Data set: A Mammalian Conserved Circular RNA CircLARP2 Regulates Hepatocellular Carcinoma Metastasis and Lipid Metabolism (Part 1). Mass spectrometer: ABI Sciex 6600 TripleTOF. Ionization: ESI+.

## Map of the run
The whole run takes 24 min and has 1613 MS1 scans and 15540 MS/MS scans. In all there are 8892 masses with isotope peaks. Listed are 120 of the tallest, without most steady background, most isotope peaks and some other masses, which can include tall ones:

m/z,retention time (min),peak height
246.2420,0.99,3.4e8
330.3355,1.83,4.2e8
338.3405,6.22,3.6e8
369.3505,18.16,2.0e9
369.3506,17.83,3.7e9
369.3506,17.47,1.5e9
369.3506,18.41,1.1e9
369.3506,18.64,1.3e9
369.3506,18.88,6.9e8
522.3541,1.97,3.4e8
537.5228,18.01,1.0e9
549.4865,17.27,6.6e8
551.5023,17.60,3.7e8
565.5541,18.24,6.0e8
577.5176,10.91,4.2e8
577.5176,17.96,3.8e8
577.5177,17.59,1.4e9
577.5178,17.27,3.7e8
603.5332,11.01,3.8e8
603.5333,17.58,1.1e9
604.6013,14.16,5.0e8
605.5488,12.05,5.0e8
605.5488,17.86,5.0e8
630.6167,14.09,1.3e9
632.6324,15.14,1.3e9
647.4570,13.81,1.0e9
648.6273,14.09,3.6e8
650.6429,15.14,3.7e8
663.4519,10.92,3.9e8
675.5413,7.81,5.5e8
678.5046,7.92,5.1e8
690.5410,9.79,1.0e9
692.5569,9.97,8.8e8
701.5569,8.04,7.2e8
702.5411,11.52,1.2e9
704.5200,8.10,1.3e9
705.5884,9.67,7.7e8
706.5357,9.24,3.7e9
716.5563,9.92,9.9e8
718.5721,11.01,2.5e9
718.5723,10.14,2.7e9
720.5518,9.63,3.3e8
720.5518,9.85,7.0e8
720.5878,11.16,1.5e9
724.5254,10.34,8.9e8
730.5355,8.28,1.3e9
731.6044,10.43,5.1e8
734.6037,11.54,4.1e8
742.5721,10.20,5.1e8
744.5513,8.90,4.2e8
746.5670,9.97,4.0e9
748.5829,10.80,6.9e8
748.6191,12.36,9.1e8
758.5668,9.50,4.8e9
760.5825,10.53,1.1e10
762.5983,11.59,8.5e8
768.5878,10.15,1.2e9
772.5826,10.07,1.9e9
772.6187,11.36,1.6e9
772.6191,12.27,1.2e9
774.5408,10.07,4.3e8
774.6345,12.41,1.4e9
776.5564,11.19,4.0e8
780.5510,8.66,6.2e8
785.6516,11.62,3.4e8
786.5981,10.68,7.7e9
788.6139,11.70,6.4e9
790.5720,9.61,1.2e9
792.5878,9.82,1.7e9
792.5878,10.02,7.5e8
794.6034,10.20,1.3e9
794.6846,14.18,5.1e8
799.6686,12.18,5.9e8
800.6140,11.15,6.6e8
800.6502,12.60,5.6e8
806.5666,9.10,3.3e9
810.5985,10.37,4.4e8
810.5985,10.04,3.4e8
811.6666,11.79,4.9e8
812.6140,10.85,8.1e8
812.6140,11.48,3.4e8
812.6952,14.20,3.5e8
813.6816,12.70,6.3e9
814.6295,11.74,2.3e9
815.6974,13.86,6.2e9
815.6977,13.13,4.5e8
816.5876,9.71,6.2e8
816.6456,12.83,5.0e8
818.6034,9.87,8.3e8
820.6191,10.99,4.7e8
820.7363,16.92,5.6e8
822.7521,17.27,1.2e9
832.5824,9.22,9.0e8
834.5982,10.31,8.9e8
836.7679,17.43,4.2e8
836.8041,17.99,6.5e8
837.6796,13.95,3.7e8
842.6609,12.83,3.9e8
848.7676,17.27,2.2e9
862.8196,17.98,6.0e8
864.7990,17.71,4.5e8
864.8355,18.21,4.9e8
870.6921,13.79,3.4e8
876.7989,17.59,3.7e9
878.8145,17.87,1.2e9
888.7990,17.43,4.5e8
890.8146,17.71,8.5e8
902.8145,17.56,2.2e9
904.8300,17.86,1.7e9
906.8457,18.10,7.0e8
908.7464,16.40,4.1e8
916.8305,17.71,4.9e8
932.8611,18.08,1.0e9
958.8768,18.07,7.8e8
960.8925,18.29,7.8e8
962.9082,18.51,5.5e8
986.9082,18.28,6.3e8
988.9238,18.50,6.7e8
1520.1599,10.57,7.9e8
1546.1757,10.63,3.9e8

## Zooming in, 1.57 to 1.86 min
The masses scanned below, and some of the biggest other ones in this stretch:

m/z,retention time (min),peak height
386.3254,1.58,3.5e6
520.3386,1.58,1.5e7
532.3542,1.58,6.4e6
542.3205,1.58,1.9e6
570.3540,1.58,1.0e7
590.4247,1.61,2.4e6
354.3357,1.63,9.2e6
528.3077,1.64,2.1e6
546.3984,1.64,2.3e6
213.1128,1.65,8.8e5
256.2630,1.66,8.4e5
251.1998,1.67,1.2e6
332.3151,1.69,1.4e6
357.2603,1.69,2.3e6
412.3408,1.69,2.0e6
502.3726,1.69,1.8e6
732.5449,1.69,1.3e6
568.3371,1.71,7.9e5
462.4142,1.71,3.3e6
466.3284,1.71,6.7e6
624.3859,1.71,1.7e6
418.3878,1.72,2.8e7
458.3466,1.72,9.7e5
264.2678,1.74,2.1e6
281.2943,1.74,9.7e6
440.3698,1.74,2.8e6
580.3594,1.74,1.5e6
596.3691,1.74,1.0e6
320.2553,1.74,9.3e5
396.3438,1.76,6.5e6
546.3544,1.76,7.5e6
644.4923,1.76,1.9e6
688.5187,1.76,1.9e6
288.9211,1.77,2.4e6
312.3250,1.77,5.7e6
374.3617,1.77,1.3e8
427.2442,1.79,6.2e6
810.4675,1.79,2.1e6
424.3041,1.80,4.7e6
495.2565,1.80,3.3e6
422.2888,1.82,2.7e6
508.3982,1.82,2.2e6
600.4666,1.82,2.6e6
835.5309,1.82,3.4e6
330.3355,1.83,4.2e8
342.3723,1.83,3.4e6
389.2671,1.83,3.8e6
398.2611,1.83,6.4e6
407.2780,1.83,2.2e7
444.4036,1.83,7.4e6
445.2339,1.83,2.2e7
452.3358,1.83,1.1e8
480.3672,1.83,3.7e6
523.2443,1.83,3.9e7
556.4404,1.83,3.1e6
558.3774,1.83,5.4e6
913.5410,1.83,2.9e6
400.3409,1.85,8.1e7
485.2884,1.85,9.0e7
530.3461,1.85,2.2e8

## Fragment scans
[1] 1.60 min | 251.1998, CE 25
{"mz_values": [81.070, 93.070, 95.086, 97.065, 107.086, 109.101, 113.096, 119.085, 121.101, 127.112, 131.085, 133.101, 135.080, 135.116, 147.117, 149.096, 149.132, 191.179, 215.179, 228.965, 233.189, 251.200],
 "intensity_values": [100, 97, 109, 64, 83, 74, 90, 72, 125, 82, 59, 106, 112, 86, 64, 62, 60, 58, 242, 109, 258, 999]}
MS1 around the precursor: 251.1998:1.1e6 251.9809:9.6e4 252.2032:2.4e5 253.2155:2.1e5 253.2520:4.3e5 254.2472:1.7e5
Ion formula C16H27O2+; adduct and structure open.
Annotated peaks:
  81.070: C6H9+
  93.070: C7H9+
  95.086: C7H11+
  97.065: C6H9O+
  107.086: C8H11+
  109.101: C8H13+
  113.096: C7H13O+
  119.085: C9H11+
  121.101: C9H13+
  127.112: C8H15O+
  131.085: C10H11+
  133.101: C10H13+
  135.080: C9H11O+
  135.116: C10H15+
  147.117: C11H15+
  149.096: C10H13O+
  149.132: C11H17+
  191.179: C14H23+ (C2H4O2 lost)
  215.179: C16H23+ (2 H2O lost)
  233.189: C16H25O+ (H2O lost)
  251.200: C16H27O2+ (precursor)

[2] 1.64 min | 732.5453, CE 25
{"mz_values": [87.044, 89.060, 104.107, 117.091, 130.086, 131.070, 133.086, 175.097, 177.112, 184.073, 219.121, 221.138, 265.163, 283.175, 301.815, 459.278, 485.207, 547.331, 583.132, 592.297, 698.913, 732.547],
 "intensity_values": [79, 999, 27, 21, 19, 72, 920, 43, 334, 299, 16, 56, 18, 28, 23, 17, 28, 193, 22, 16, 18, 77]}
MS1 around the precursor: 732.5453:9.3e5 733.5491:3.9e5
[M+NH4]+ of C36H74O13; a weak lead is CCCCCCCCCCCCOCCOCCOCCOCCOCCOCCOCCOCCOCCOCCOCCOCCO or something close to it. Class: Organooxygen compounds.
Annotated peaks:
  87.044: C4H7O2+
  89.060: C4H9O2+
  131.070: C6H11O3+
  133.086: C6H13O3+
  175.097: C8H15O4+
  177.112: C8H17O4+
  221.138: C10H21O5+
  732.547: C36H78NO13+ (precursor)

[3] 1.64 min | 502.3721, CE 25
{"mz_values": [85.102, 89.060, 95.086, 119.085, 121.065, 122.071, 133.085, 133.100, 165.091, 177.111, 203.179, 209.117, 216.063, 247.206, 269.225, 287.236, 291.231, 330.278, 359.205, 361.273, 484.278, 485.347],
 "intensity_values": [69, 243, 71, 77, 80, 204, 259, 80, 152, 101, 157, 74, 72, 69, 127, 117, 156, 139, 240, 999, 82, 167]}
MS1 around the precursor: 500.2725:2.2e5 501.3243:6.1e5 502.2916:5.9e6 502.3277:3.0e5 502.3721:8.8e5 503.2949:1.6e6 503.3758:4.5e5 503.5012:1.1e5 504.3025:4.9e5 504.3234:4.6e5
Ion formula C27H52NO7+; adduct and structure open. The spectrum may be mixed.

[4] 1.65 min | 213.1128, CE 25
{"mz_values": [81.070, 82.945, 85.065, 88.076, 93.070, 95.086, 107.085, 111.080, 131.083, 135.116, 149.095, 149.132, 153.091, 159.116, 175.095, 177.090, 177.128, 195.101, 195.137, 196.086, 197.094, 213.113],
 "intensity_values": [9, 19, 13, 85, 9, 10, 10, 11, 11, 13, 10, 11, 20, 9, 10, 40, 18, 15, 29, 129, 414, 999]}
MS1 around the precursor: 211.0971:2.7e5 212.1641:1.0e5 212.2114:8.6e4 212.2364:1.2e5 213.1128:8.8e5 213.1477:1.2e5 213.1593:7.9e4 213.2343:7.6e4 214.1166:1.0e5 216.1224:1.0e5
Likely formula C12H12N4 ([M+H]+, ion C12H13N4+).
Annotated peaks:
  196.086: C12H10N3+ (NH3 lost)
  197.094: C12H11N3+•
  213.113: C12H13N4+ (precursor)
Chance of each structure for C12H12N4 [M+H]+:
  carbazole-3,6,9-triamine, Nc1ccc2c(c1)c1cc(N)ccc1n2N: 12%
  carbazole-2,7,9-triamine, Nc1ccc2c3ccc(N)cc3n(N)c2c1: 10%
  5,10-dihydrophenazine-2,8-diamine, Nc1ccc2c(c1)Nc1cc(N)ccc1N2: 5%
  biphenylene-2,3,6,7-tetramine, Nc1cc2c(cc1N)-c1cc(N)c(N)cc1-2: 5%
  other: 68%

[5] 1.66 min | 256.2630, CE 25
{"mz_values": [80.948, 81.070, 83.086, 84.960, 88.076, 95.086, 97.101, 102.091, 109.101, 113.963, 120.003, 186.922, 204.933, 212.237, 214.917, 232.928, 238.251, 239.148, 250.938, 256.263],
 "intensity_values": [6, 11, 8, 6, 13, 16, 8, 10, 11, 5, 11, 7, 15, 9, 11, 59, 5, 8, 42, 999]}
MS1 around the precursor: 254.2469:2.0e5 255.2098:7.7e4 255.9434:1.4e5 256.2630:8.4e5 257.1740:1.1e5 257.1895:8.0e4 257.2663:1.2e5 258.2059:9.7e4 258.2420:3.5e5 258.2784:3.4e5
Ion formula probably C16H34NO+. May be an in-source fragment.

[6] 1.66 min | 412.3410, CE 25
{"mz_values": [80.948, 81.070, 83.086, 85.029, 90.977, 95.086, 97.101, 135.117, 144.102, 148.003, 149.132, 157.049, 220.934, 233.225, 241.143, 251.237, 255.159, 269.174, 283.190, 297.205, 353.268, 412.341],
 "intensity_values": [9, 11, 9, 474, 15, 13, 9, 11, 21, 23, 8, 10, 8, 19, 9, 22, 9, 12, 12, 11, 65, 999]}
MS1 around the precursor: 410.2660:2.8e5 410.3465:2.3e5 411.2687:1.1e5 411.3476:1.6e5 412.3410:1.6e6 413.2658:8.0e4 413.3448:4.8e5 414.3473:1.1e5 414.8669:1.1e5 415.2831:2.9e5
[M+H]+ of CAR 17:1, C24H45NO4 (rule-based lipid annotation).
Annotated peaks:
  85.029: C4H5O2+
  144.102: C7H14NO2+
  251.237: C17H31O+
  353.268: C21H37O4+ (C3H9N lost)
  412.341: C24H46NO4+ (precursor)

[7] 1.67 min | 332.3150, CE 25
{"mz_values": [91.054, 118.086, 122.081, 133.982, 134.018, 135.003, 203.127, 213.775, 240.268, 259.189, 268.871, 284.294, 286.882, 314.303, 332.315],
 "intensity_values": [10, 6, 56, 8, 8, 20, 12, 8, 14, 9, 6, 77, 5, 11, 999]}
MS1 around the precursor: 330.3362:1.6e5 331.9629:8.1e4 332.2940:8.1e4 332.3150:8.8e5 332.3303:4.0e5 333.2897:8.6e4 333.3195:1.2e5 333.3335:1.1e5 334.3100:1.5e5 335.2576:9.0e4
Ion formula probably C19H42NO3+. This scan alone may not settle the call.
Annotated peaks:
  91.054: C7H7+
  118.086: C5H12NO2+
  122.081: C4H12NO3+
  240.268: C16H34N+ (C3H8O3 lost)
  284.294: C18H38NO+ (CH4O2 lost)
  332.315: C19H42NO3+ (precursor)

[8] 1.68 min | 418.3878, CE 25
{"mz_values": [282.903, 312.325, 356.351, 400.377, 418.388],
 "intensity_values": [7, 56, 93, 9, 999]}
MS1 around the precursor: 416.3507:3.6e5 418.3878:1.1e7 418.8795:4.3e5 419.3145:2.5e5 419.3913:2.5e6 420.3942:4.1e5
[M+H]+ of C24H51NO4; a weak lead is CCCCCCCCCCCCCCCCN(CCOCCO)CCOCCO or something close to it.
Annotated peaks:
  312.325: C20H42NO+
  356.351: C22H46NO2+ (C2H6O2 lost)
  418.388: C24H52NO4+ (precursor)

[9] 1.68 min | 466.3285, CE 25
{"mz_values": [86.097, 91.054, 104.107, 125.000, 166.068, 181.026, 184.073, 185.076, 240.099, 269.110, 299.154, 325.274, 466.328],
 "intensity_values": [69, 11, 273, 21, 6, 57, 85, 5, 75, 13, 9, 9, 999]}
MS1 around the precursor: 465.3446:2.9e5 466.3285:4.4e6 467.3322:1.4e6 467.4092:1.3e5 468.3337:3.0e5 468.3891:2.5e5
Likely formula C23H48NO6P ([M+H]+, ion C23H49NO6P+). Class: Glycerophospholipids.
Annotated peaks:
  86.097: C5H12N+
  91.054: C7H7+
  104.107: C5H14NO+
  125.000: C2H6O4P+
  181.026: C5H10O5P+
  184.073: C5H15NO4P+
  240.099: C8H19NO5P+
  466.328: C23H49NO6P+ (precursor)

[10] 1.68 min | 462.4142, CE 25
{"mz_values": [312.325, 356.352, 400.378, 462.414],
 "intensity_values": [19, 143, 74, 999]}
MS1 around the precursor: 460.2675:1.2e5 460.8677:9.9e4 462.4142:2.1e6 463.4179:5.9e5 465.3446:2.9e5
Likely formula C26H55NO5 ([M+H]+, ion C26H56NO5+).
Annotated peaks:
  312.325: C20H42NO+
  356.352: C22H46NO2+
  400.378: C24H50NO3+ (C2H6O2 lost)
  462.414: C26H56NO5+ (precursor)
Chance of each structure for C26H55NO5 [M+H]+:
  CCCCCCCCCCCCCCCCN(CCOCCO)CCOCCOCCO (in silico): 22%
  other: 78%

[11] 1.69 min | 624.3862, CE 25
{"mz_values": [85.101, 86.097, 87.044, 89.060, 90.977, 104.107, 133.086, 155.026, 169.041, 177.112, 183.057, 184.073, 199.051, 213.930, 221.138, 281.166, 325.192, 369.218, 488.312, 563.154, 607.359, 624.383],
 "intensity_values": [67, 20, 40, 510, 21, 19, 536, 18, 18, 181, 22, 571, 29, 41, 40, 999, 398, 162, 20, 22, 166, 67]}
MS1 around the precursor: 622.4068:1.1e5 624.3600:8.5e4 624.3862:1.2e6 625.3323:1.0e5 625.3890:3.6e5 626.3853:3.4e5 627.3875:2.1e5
Ion formula probably C30H59NO10P+. The call may need more than this one scan.
Annotated peaks:
  85.101: C6H13+
  87.044: C4H7O2+
  89.060: C4H9O2+
  133.086: C6H13O3+
  177.112: C8H17O4+
  184.073: C5H15NO4P+
  325.192: C18H30O3P+
  624.383: C30H59NO10P+ (precursor)

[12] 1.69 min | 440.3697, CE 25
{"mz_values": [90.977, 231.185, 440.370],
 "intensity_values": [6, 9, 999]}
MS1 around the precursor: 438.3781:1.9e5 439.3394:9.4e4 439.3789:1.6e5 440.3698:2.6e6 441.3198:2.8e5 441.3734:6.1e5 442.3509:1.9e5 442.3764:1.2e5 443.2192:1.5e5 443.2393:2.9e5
Appears at about the same time as scan 8, and together they fit one molecule, C24H51NO4, as [M+H]+ there and [M+Na]+ here. The ion is then C24H51NNaO4+.

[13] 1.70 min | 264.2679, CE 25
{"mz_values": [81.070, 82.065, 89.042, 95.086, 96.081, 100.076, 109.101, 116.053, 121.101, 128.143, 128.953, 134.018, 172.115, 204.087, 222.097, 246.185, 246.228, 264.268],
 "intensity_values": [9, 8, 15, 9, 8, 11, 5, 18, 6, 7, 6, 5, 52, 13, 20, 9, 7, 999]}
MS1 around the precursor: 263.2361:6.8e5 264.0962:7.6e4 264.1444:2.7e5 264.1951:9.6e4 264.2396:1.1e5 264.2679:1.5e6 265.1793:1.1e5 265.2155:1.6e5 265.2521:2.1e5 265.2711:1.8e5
Ion formula C18H34N+; adduct and structure open. Another ion of the same compound would help confirm this.

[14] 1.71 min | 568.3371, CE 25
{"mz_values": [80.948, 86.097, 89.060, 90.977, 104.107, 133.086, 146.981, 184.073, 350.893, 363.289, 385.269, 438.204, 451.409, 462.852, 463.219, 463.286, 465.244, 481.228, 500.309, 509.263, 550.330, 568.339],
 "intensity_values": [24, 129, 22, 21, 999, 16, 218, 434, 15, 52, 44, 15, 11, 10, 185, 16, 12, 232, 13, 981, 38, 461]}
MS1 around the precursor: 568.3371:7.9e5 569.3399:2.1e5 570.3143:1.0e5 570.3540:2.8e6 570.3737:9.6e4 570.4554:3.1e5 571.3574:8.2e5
Likely formula C28H52NO7P ([M+Na]+, ion C28H52NNaO7P+). Class: Glycerophospholipids.
Annotated peaks:
  86.097: C5H12N+
  104.107: C5H14NO+
  146.981: C2H5NaO4P+
  363.289: C23H39O3+
  509.263: C25H43NaO7P+ (C3H9N lost)
  568.339: C28H52NNaO7P+ (precursor)

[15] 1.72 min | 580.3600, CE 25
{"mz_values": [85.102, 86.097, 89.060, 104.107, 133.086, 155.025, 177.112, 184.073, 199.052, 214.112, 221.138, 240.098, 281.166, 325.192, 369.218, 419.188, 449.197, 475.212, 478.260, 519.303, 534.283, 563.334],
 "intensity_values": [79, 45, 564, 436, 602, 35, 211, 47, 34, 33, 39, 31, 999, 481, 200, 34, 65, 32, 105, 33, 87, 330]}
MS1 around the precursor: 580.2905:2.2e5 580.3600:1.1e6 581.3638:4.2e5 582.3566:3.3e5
Ion formula probably C29H55ClNO8+.
Annotated peaks:
  85.102: C6H13+
  281.166: C17H26ClO+
  563.334: C29H52ClO8+ (NH3 lost)

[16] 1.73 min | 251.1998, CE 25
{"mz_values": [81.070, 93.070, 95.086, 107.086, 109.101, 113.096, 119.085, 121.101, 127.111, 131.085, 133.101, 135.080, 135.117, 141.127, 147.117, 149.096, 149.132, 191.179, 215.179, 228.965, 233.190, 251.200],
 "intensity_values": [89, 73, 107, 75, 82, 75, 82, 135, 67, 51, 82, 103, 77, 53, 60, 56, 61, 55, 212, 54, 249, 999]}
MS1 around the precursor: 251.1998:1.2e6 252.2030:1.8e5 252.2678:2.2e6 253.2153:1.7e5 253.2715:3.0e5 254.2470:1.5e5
Ion formula C16H27O2+; adduct and structure open.
Annotated peaks:
  81.070: C6H9+
  93.070: C7H9+
  95.086: C7H11+
  107.086: C8H11+
  109.101: C8H13+
  113.096: C7H13O+
  119.085: C9H11+
  121.101: C9H13+
  127.111: C8H15O+
  131.085: C10H11+
  133.101: C10H13+
  135.080: C9H11O+
  135.117: C10H15+
  141.127: C9H17O+
  147.117: C11H15+
  149.096: C10H13O+
  149.132: C11H17+
  191.179: C14H23+ (C2H4O2 lost)
  215.179: C16H23+ (2 H2O lost)
  233.190: C16H25O+ (H2O lost)
  251.200: C16H27O2+ (precursor)

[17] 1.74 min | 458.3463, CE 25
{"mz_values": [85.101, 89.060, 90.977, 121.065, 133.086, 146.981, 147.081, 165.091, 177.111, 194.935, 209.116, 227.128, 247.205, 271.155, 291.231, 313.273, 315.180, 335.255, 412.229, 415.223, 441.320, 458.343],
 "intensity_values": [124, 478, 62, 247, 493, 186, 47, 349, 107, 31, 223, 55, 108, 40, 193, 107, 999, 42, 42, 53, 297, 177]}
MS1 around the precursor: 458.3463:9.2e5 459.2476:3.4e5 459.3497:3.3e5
Likely formula C25H44O6 ([M+NH4]+, ion C25H48NO6+). Class: Benzene and substituted derivatives.
Annotated peaks:
  85.101: C6H13+
  121.065: C8H9O+
  147.081: C10H11O+
  165.091: C10H13O2+
  209.116: C12H17O3+
  227.128: C12H19O4+
  247.205: C17H27O+
  271.155: C14H23O5+
  315.180: C16H27O6+
  441.320: C25H45O6+ (NH3 lost)
  458.343: C25H48NO6+ (precursor)
Chance of each structure for C25H44O6 [M+NH4]+:
  CCCCCCC(C)(C)c1ccc(OCCOCCOCCOCCOCCO)cc1: 28%
  CCCCCCCCCc1ccc(OCCOCCOCCOCCOCCO)cc1: 14%
  other: 58%

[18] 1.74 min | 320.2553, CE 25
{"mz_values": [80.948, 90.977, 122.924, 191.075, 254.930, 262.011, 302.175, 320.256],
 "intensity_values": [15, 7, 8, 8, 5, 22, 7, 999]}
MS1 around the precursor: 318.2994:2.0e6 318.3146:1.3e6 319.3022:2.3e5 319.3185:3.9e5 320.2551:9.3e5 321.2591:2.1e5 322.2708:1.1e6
Ion formula C18H35NNaO2+; adduct and structure open. Another ion of the same compound would help confirm this.

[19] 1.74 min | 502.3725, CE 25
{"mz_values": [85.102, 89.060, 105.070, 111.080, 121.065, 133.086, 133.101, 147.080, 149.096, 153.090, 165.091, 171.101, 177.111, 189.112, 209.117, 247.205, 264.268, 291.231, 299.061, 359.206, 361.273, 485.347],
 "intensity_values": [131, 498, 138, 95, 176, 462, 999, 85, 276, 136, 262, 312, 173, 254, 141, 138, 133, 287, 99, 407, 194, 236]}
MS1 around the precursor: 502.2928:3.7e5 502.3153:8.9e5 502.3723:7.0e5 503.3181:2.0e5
[M+NH4]+ of C27H48O7; a weak lead is CCCCCCCCCc1ccc(OCCOCCOCCOCCOCCOCCO)cc1 or something close to it. The spectrum may be mixed.
Annotated peaks:
  85.102: C6H13+
  105.070: C8H9+
  111.080: C7H11O+
  121.065: C8H9O+
  133.101: C10H13+
  147.080: C10H11O+
  149.096: C10H13O+
  153.090: C9H13O2+
  165.091: C10H13O2+
  171.101: C9H15O3+
  189.112: C9H17O4+
  209.117: C12H17O3+
  247.205: C17H27O+
  264.268: C18H34N+
  359.206: C18H31O7+
  485.347: C27H49O7+ (NH3 lost)
Chance of each structure for C27H48O7 [M+NH4]+:
  CCCCCCCCCc1ccc(OCCOCCOCCOCCOCCOCCO)cc1: 32%
  CCCCCCC(C)(C)c1ccc(OCCOCCOCCOCCOCCOCCO)cc1: 8%
  CCCCCCCCCc1ccccc1OCCOCCOCCOCCOCCOCCO: 6%
  CCC(C)(C)CC(C)(C)c1ccc(OCCOCCOCCOCCOCCOCCO)cc1 (in silico): 3%
  other: 51%

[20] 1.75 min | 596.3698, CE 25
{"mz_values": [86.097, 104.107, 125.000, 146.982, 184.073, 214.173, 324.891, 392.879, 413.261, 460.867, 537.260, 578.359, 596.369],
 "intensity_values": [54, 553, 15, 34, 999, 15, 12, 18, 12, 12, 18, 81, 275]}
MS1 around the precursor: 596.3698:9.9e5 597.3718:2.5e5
Tentatively the lipid LPC 24:6 (C32H54NO7P, [M+H]+).
Annotated peaks:
  86.097: C5H12N+
  104.107: C5H14NO+
  184.073: C5H15NO4P+
  578.359: C32H53NO6P+ (H2O lost)
  596.369: C32H55NO7P+ (precursor)

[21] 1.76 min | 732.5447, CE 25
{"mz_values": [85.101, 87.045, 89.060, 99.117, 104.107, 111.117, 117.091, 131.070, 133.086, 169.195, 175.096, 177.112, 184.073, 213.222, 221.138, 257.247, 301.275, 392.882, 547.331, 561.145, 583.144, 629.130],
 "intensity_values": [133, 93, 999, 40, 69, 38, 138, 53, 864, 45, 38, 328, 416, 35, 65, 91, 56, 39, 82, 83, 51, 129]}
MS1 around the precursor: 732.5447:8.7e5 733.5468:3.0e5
Low-mass fragments fit 133.086 C6H13O3+, 131.070 C6H11O3+, 117.091 C6H13O2+, 104.107 C5H14NO+, 89.060 C4H9O2+, 87.045 C4H7O2+, 85.101 C6H13+. Commonly read as 133.086 (polyethylene glycol unit), 89.060 (polyethylene glycol unit), though other structures fit. Formula: undetermined. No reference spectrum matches.

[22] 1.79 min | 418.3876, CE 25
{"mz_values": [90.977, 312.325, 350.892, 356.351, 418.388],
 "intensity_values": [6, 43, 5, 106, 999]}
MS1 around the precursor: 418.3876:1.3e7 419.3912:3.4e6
[M+H]+ of C24H51NO4; a weak lead is CCCCCCCCCCCCCCCCN(CCOCCO)CCOCCO or something close to it. This scan alone may not settle the call.
Annotated peaks:
  312.325: C20H42NO+
  356.351: C22H46NO2+ (C2H6O2 lost)
  418.388: C24H52NO4+ (precursor)

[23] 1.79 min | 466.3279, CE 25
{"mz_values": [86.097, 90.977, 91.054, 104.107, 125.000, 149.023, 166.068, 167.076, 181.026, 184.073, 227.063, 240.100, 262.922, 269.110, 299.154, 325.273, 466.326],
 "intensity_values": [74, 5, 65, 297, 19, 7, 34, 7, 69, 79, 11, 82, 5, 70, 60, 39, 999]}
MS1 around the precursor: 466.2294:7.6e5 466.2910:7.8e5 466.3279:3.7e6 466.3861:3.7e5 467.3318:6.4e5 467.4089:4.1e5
Candidate ion formulas, none certain: C23H49NO6P+ 0.87. Top candidate: [M+H]+ of C23H48NO6P. Assuming C23H49NO6P+: assigned product ions: 325.273 C20H37O3+, 240.100 C8H19NO5P+, 184.073 C5H15NO4P+, 181.026 C5H10O5P+, 125.000 C2H6O4P+, 104.107 C5H14NO+, 91.054 C7H7+, 86.097 C5H12N+. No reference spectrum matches.

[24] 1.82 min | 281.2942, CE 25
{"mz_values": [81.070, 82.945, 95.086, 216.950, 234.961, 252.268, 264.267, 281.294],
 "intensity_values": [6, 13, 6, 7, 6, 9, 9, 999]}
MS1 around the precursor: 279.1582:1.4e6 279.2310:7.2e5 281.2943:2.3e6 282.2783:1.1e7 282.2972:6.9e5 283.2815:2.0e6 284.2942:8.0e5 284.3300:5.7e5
Ion formula C18H37N2+; adduct and structure open.

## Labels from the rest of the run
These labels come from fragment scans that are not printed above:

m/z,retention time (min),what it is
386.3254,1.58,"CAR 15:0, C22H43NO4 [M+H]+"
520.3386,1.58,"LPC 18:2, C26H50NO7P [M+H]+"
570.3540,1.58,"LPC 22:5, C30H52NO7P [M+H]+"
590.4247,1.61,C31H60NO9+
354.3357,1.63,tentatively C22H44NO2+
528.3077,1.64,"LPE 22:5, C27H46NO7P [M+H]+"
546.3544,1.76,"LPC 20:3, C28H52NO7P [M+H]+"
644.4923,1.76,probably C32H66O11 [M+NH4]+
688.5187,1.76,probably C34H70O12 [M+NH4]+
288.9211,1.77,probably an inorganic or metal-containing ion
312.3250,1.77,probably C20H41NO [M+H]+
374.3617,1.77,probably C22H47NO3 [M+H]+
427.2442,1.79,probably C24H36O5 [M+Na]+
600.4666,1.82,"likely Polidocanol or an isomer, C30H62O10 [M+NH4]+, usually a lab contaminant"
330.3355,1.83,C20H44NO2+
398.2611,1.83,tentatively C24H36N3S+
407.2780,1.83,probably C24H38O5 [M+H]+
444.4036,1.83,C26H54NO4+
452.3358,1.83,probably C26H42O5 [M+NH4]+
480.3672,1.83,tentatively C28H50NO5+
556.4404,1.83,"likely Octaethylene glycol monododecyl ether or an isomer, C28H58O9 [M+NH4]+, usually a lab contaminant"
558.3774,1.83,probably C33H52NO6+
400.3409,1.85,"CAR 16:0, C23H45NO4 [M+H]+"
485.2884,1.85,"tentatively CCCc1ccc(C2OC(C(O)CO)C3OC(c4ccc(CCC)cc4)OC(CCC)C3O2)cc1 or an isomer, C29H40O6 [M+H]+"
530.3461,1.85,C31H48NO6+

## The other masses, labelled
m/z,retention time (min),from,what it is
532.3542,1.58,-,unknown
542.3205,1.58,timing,probably [M+Na]+ of the molecule that gives 520.3386 (LPC 18:2)
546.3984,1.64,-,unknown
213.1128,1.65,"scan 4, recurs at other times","probably C12H12N4 [M+H]+ (perhaps background, or a peak's tail)"
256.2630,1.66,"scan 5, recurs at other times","tentatively C16H34NO+ (perhaps background, or a peak's tail)"
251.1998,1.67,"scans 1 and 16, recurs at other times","C16H27O2+ (perhaps background, or a peak's tail)"
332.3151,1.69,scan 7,tentatively C19H42NO3+
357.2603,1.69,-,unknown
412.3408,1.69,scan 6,"CAR 17:1, C24H45NO4 [M+H]+"
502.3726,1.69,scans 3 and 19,"tentatively CCCCCCCCCc1ccc(OCCOCCOCCOCCOCCOCCO)cc1 or an isomer, C27H48O7 [M+NH4]+ (the spectrum may be mixed), usually a lab contaminant"
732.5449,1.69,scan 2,"tentatively CCCCCCCCCCCCOCCOCCOCCOCCOCCOCCOCCOCCOCCOCCOCCOCCO or an isomer, C36H74O13 [M+NH4]+, usually a lab contaminant"
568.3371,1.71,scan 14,probably C28H52NO7P [M+Na]+
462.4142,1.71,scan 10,probably C26H55NO5 [M+H]+
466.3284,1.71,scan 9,probably C23H48NO6P [M+H]+
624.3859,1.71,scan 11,tentatively C30H59NO10P+
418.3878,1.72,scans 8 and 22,"tentatively CCCCCCCCCCCCCCCCN(CCOCCO)CCOCCO or an isomer, C24H51NO4 [M+H]+, usually a lab contaminant"
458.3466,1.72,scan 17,probably C25H44O6 [M+NH4]+
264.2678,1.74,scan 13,probably C18H34N+
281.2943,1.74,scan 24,probably C18H37N2+
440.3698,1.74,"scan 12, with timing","probably [M+Na]+ of the molecule that gives 418.3878 (tentatively CCCCCCCCCCCCCCCCN(CCOCCO)CCOCCO or an isomer), usually a lab contaminant"
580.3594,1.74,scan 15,tentatively C29H55ClNO8+
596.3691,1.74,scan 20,"tentatively LPC 24:6, C32H54NO7P [M+H]+"
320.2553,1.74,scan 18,probably C18H35NNaO2+
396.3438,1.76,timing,probably [M+Na]+ of the molecule that gives 374.3617 (C22H47NO3)
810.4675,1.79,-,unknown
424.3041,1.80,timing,probably [M+NH4]+ of the molecule that gives 407.2780 (C24H38O5)
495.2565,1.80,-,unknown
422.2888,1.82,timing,probably [M+NH4]+ of the molecule that gives 427.2442 (C24H36O5)
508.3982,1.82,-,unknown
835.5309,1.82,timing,probably [2M+Na]+ of the molecule that gives 407.2780 (C24H38O5)
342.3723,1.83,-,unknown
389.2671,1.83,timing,probably [M+H-H2O]+ of the molecule that gives 407.2780 (C24H38O5)
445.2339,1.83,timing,probably [M+K]+ of the molecule that gives 407.2780 (C24H38O5)
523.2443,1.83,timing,probably [M+K]+ of the molecule that gives 485.2884 (C29H40O6)
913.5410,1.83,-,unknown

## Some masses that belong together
- At 1.58 min, 2 masses probably come from one molecule, LPC 18:2 (C26H50NO7P): 520.3386 [M+H]+ and 542.3205 [M+Na]+.
- At 1.72 min, 2 masses probably come from one molecule, tentatively CCCCCCCCCCCCCCCCN(CCOCCO)CCOCCO or an isomer (C24H51NO4), usually a lab contaminant: 418.3878 [M+H]+ and 440.3698 [M+Na]+.
- At 1.77 min, 2 masses probably come from one molecule, C22H47NO3: 374.3617 [M+H]+ and 396.3438 [M+Na]+.
- At 1.79 min, 2 masses probably come from one molecule, C24H36O5: 427.2442 [M+Na]+ and 422.2888 [M+NH4]+.
- At 1.83 min, 5 masses probably come from one molecule, C24H38O5: 407.2780 [M+H]+, 424.3041 [M+NH4]+, 445.2339 [M+K]+, 389.2671 [M+H-H2O]+ and 835.5309 [2M+Na]+.
- At 1.85 min, 2 masses probably come from one molecule, tentatively CCCc1ccc(C2OC(C(O)CO)C3OC(c4ccc(CCC)cc4)OC(CCC)C3O2)cc1 or an isomer (C29H40O6): 485.2884 [M+H]+ and 523.2443 [M+K]+.